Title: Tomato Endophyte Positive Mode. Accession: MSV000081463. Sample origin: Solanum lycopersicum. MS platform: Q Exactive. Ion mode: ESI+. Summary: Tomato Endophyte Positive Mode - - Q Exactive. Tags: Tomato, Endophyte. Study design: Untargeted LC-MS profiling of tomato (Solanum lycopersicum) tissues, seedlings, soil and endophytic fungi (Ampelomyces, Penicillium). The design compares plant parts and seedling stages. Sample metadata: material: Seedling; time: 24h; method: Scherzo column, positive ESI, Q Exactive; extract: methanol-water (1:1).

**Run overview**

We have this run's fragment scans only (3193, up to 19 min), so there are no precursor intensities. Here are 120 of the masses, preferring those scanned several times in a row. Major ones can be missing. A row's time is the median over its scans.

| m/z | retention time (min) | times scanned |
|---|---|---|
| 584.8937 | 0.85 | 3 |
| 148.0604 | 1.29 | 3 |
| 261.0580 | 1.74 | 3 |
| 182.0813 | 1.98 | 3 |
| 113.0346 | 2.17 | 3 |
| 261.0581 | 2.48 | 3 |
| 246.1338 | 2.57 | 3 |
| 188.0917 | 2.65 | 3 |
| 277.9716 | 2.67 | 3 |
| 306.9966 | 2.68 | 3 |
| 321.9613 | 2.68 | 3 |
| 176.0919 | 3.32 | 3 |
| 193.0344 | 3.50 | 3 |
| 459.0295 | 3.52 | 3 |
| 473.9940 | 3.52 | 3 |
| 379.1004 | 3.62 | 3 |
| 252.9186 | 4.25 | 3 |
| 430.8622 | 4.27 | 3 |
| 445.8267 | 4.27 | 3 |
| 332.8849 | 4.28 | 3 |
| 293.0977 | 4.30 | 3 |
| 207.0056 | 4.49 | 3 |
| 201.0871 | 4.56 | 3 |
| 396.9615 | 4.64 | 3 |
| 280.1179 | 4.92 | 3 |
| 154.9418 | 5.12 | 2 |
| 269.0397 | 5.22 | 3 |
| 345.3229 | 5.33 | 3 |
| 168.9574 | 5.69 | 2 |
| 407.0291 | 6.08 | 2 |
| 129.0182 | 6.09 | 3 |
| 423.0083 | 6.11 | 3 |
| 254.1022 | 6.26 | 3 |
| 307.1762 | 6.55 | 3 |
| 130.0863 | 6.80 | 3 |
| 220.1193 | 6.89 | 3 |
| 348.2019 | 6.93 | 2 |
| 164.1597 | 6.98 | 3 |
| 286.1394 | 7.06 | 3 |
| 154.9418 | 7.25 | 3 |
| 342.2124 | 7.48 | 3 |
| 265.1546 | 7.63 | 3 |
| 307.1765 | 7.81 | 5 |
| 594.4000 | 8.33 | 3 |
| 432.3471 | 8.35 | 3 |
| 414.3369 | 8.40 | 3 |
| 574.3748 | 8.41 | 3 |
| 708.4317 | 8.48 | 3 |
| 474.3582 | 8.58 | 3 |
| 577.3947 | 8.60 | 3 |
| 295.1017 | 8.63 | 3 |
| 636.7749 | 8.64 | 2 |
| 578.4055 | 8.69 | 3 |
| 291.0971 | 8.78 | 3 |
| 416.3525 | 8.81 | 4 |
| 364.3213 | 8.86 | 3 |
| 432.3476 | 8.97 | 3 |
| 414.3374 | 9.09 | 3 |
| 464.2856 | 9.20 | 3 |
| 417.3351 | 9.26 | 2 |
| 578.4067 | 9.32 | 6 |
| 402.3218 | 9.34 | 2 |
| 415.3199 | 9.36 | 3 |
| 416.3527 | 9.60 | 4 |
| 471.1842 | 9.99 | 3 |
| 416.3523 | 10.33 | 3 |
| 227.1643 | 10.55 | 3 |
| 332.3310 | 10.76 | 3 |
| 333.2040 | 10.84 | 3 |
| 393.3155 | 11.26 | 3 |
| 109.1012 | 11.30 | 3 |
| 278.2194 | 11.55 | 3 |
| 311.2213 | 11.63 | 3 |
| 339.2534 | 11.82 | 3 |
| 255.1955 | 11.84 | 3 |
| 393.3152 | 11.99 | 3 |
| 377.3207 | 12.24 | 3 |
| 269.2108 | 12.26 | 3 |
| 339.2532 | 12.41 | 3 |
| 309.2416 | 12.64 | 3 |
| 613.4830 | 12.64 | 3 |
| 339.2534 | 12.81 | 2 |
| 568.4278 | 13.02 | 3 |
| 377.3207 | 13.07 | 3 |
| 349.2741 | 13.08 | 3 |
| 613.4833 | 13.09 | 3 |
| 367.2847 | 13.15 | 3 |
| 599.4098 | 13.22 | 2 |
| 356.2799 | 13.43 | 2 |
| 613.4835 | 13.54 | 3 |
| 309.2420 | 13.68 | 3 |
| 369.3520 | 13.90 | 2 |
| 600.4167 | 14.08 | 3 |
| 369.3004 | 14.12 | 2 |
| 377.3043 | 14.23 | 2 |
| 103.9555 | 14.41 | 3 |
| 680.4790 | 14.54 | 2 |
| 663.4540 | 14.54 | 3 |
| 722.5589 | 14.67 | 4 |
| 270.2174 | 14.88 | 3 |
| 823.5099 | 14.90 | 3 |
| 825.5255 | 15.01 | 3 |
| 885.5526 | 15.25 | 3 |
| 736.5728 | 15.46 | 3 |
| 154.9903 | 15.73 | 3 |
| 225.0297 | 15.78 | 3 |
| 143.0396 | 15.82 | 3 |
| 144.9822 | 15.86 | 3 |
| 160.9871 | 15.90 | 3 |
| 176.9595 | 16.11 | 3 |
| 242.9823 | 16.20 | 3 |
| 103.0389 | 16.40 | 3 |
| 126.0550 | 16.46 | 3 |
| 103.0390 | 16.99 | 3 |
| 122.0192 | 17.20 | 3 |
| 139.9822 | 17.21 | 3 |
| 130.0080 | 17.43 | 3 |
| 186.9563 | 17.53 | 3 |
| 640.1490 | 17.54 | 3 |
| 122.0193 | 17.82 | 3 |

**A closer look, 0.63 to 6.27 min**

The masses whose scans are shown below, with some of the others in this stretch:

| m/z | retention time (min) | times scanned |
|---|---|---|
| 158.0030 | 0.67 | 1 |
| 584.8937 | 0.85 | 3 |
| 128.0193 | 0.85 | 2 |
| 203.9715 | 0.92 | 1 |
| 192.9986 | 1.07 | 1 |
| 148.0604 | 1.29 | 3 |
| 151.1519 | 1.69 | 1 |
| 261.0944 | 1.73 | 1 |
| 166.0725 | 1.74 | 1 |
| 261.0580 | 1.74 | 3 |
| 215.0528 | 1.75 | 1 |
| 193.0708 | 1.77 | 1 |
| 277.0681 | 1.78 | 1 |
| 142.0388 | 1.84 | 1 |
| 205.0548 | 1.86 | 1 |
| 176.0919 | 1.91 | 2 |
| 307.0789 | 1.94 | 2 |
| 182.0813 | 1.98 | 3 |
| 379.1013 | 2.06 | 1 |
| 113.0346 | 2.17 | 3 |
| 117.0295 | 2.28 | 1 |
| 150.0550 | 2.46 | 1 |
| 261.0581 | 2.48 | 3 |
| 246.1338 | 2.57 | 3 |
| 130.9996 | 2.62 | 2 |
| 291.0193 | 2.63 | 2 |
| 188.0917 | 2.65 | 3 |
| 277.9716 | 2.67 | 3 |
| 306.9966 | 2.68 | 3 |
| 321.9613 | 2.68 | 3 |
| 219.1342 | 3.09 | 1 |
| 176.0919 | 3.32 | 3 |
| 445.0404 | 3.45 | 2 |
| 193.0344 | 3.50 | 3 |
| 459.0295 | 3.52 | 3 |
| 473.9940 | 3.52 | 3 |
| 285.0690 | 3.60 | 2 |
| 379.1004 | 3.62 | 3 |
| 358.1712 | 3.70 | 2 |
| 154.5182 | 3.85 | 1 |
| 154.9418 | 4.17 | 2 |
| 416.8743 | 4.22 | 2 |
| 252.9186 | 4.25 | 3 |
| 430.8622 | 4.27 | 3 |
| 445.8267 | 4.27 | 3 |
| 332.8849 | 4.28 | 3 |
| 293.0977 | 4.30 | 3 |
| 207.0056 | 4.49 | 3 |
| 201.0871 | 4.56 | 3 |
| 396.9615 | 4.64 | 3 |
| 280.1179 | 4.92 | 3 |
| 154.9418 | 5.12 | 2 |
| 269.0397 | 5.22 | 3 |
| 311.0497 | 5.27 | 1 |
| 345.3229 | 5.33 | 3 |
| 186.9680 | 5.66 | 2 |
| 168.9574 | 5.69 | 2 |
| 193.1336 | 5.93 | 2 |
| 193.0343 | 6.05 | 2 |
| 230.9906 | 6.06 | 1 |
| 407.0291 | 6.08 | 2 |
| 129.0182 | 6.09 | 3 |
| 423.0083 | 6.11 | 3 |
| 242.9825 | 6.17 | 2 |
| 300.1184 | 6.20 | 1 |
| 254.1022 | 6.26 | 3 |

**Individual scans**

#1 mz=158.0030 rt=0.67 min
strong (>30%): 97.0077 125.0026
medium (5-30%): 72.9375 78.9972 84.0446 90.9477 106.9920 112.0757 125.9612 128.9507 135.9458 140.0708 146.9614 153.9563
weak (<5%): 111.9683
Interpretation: No confident match or formula.

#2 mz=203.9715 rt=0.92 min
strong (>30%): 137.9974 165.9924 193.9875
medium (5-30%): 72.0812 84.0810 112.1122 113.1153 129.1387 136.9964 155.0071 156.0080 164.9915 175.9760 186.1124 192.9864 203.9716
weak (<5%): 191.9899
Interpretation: No confident match or formula.

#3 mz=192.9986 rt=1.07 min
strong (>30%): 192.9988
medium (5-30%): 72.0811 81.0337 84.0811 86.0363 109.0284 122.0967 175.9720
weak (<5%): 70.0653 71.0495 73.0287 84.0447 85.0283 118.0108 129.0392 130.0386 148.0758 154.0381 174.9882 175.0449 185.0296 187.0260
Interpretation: Losses from the precursor: NH3 to 175.9720.

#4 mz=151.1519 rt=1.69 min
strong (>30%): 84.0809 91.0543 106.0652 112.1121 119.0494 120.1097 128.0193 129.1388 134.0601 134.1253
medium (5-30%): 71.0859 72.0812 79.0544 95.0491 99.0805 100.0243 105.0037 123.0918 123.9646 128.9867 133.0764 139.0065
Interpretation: Losses from the precursor: NH3 to 134.1253, CH5N to 120.1097.

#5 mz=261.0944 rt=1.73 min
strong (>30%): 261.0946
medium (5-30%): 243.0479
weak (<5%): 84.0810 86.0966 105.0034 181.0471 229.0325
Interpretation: By mass alone: 86.0966 C5H12N+, 84.0810 C5H10N+.

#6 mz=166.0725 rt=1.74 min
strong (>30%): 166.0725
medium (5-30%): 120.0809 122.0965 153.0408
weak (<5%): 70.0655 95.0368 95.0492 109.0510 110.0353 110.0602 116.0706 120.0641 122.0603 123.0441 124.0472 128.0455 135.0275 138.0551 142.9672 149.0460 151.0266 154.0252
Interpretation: Likely formula C6H7N5O ([M+H]+, ion C6H8N5O+).

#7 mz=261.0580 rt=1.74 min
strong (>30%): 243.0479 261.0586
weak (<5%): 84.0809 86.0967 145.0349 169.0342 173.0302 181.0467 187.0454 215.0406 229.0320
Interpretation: Losses from the precursor: H2O to 243.0479.

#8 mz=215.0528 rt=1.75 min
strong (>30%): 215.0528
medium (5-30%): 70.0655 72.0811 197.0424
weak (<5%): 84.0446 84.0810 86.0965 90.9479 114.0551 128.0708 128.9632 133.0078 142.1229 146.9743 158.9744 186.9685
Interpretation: Losses from the precursor: H2O to 197.0424. By mass alone: 84.0446 C4H6NO+. Formula candidates: C5H15N2O3S2+, score 0.33.

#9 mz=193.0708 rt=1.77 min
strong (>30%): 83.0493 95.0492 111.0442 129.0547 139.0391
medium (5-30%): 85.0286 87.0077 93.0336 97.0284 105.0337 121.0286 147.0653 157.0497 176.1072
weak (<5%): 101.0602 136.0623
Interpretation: Putatively Quinic acid (C7H12O6, [M+H]+): OC(=O)C1(O)CC(O)C(O)C(O)C1. Compound class: Organooxygen compounds.
Peak assignments:
- 83.0493 = C5H7O+
- 85.0286 = C4H5O2+
- 87.0077 = C3H3O3+
- 93.0336 = C6H5O+
- 95.0492 = C6H7O+
- 97.0284 = C5H5O2+
- 101.0602 = C5H9O2+
- 111.0442 = C6H7O2+
- 121.0286 = C7H5O2+
- 129.0547 = C6H9O3+
- 139.0391 = C7H7O3+
- 147.0653 = C6H11O4+
- 157.0497 = C7H9O4+

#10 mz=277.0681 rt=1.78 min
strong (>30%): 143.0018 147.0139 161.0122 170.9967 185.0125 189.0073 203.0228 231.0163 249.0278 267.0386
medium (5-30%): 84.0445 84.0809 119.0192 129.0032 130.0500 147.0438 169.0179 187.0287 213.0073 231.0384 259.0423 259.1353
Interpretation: Reads as calcium adduct ion (CaC6H18N2O6Na+).

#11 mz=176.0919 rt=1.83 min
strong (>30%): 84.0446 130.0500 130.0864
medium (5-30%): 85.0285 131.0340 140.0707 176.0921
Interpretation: Likely Poly(gamma-ethyl L-glutamate), CCOC(=O)CCC(N)C(=O)O (C7H13NO4, [M+H]+). Likely class: Carboxylic acids and derivatives.
Peak assignments:
- 84.0446 = C4H6NO+
- 85.0285 = C4H5O2+
- 130.0500 = C5H8NO3+
- 130.0864 = C6H12NO2+
- 131.0340 = C5H7O4+
- 140.0707 = C7H10NO2+
- 176.0921 = C7H14NO4+ precursor
Structure candidates for C7H13NO4 [M+H]+, most likely first:
- Poly(gamma-ethyl L-glutamate), CCOC(=O)CCC(N)C(=O)O: 0.77
- none of these: 0.23

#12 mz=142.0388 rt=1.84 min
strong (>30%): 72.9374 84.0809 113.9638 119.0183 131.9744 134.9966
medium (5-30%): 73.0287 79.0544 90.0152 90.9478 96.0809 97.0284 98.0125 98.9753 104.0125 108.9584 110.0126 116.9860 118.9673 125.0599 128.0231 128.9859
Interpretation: Losses from the precursor: CH4O to 110.0126. By mass alone: 97.0284 C5H5O2+, 79.0544 C6H7+, 73.0287 C3H5O2+.

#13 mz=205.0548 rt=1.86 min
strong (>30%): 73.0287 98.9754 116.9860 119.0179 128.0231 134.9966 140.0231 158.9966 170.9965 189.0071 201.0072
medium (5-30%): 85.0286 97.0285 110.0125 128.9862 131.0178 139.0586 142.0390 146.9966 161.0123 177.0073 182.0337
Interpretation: By mass alone: 97.0285 C5H5O2+, 85.0286 C4H5O2+, 73.0287 C3H5O2+.

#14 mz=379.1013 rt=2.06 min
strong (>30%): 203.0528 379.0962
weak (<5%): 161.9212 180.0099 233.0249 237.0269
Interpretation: Formula candidates: C18H18F2N2O3P+, score 0.20.

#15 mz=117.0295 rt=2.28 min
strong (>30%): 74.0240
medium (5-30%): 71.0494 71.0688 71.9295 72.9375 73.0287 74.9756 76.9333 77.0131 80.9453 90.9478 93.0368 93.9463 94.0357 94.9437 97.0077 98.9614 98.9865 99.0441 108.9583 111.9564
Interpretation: Best ion formula, uncertain: C3H5N2O3+.

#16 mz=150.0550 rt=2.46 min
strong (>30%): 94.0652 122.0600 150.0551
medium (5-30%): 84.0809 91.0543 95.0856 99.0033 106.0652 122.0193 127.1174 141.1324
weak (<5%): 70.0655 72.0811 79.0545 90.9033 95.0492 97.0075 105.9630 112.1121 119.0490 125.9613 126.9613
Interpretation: Composition C8H8NO2+; not identified further. A better scan would help confirm this.
Peak assignments:
- 79.0545 = C6H7+
- 91.0543 = C7H7+
- 94.0652 = C6H8N+
- 95.0492 = C6H7O+
- 106.0652 = C7H8N+
- 122.0600 = C7H8NO+
- 150.0551 = C8H8NO2+ precursor

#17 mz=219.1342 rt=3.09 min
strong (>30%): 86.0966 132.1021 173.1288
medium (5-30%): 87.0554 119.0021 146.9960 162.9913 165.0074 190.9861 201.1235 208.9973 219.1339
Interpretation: [M+H]+ of C9H18N2O4; a weak lead is Serylleucine, CC(C)CC(NC(=O)C(N)CO)C(=O)O or something close to it. Likely class: Carboxylic acids and derivatives.
Peak assignments:
- 86.0966 = C5H12N+
- 87.0554 = C3H7N2O+
- 132.1021 = C6H14NO2+
- 173.1288 = C8H17N2O2+
- 201.1235 = C9H17N2O3+
- 219.1339 = C9H19N2O4+ precursor

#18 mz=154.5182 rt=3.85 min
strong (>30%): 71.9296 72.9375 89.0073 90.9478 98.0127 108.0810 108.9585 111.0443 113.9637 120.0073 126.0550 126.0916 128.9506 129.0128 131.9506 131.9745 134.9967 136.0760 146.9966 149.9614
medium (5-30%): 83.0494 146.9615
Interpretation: Unknown.

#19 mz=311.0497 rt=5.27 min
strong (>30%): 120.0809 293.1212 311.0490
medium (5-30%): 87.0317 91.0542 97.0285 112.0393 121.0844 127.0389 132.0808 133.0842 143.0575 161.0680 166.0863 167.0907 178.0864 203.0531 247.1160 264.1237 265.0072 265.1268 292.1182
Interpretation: Losses from the precursor: C2H6O to 265.0072. By mass alone: 112.0393 C5H6NO2+, 97.0285 C5H5O2+, 91.0542 C7H7+. Possible markers: 91.0542 (benzyl or tropylium).

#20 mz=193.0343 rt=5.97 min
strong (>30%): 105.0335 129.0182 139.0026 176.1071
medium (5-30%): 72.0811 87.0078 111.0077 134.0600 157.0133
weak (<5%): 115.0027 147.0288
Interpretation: Likely Citric acid, O=C(O)CC(O)(CC(=O)O)C(=O)O (C6H8O7, [M+H]+). Likely class: Carboxylic acids and derivatives.
Peak assignments:
- 87.0078 = C3H3O3+
- 111.0077 = C5H3O3+
- 115.0027 = C4H3O4+
- 129.0182 = C5H5O4+
- 147.0288 = C5H7O5+
- 157.0133 = C6H5O5+
Structure candidates for C6H8O7 [M+H]+, most likely first:
- Citric acid, O=C(O)CC(O)(CC(=O)O)C(=O)O: 0.87
- none of these: 0.13

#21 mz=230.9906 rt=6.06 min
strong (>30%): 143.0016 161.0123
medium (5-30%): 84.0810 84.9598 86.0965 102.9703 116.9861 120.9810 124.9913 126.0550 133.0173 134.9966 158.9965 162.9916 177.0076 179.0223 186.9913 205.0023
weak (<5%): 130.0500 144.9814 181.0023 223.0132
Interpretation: Appears at about the same time as scan 20, and together they fit one molecule, C6H8O7, as [M+H]+ there and [M+K]+ here. From this scan alone: No annotation.

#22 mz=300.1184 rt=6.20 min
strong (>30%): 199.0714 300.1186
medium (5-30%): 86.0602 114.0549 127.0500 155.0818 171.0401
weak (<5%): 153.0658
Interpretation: Likely formula C12H17N3O6 ([M+H]+, ion C12H18N3O6+). Likely class: Carboxylic acids and derivatives.
Peak assignments:
- 86.0602 = C4H8NO+
- 114.0549 = C5H8NO2+
- 127.0500 = C5H7N2O2+
- 153.0658 = C7H9N2O2+
- 155.0818 = C7H11N2O2+
- 171.0401 = C6H7N2O4+
- 199.0714 = C8H11N2O4+
- 300.1186 = C12H18N3O6+ precursor

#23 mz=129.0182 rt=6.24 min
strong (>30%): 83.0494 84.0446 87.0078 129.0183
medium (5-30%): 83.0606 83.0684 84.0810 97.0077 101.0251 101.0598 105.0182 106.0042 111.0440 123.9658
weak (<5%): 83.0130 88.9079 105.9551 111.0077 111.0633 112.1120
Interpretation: Best ion formula, uncertain: C5H5O4+.

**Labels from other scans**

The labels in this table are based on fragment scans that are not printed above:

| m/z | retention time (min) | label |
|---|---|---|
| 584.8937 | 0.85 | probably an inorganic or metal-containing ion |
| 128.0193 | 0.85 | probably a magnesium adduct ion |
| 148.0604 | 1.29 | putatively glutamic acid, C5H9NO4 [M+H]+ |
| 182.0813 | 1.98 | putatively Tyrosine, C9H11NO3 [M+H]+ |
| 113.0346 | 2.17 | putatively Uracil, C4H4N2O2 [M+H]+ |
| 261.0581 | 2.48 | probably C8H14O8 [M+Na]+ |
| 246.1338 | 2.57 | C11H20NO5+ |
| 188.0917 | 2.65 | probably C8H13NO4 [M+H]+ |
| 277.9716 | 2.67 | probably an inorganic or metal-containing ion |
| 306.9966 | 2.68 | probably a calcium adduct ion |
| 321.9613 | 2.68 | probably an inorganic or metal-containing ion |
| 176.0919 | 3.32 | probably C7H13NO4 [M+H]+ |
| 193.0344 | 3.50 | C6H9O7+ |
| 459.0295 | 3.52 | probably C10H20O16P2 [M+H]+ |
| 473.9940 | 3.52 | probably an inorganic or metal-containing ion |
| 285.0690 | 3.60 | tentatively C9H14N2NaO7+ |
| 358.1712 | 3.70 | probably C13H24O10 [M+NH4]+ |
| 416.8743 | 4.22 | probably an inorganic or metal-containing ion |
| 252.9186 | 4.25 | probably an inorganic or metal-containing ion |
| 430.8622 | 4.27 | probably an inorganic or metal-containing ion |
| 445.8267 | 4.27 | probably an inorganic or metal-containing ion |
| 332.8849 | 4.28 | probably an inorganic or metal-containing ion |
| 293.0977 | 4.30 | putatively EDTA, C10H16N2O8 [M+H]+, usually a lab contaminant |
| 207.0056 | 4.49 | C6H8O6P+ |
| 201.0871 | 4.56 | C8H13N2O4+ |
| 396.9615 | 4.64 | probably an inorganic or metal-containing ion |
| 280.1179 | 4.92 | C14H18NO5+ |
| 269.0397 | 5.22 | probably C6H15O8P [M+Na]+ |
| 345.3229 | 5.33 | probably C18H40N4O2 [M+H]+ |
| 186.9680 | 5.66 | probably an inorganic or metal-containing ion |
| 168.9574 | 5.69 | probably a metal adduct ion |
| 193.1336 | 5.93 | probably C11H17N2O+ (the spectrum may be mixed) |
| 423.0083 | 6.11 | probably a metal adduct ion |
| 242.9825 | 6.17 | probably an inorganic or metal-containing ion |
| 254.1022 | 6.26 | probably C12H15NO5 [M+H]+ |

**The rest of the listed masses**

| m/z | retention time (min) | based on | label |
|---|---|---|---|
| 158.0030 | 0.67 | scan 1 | unknown |
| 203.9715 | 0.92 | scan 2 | unknown |
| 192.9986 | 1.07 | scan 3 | unknown |
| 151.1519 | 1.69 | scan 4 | unknown |
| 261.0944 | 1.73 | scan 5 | unknown |
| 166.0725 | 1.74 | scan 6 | probably C6H7N5O [M+H]+ |
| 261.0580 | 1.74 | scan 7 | unknown |
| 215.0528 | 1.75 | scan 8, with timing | probably [M+Na]+ of the molecule that gives 193.0708 (putatively Quinic acid) |
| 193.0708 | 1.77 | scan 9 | putatively Quinic acid, C7H12O6 [M+H]+ |
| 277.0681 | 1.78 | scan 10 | probably a calcium adduct ion |
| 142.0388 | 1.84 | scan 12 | unknown |
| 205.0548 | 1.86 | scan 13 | unknown |
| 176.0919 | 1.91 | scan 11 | likely Poly(gamma-ethyl L-glutamate), C7H13NO4 [M+H]+ |
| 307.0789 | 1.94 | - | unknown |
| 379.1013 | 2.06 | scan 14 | unknown |
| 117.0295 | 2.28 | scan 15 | tentatively C3H5N2O3+ |
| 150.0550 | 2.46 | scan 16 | probably C8H8NO2+ |
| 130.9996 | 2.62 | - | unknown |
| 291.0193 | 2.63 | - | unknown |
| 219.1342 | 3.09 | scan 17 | tentatively Serylleucine or an isomer, C9H18N2O4 [M+H]+ |
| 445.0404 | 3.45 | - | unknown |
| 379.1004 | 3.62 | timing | probably [M+K]+ of the molecule that gives 358.1712 (C13H24O10) |
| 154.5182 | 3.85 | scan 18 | unknown |
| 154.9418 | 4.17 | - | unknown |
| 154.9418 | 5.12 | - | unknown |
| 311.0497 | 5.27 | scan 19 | unknown |
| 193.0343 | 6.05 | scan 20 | likely Citric acid, C6H8O7 [M+H]+ |
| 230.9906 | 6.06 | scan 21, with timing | probably [M+K]+ of the molecule that gives 193.0343 (likely Citric acid) |
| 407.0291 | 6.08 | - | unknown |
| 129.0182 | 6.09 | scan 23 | tentatively C5H5O4+ |
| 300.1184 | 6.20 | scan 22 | probably C12H17N3O6 [M+H]+ |

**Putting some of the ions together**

- At 1.77 min, 2 masses probably come from one molecule, putatively Quinic acid (C7H12O6): 193.0708 [M+H]+ and 215.0528 [M+Na]+.
- At 3.70 min, 2 masses probably come from one molecule, C13H24O10: 358.1712 [M+NH4]+ and 379.1004 [M+K]+.
- At 6.05 min, 2 masses probably come from one molecule, likely Citric acid (C6H8O7): 193.0343 [M+H]+ and 230.9906 [M+K]+.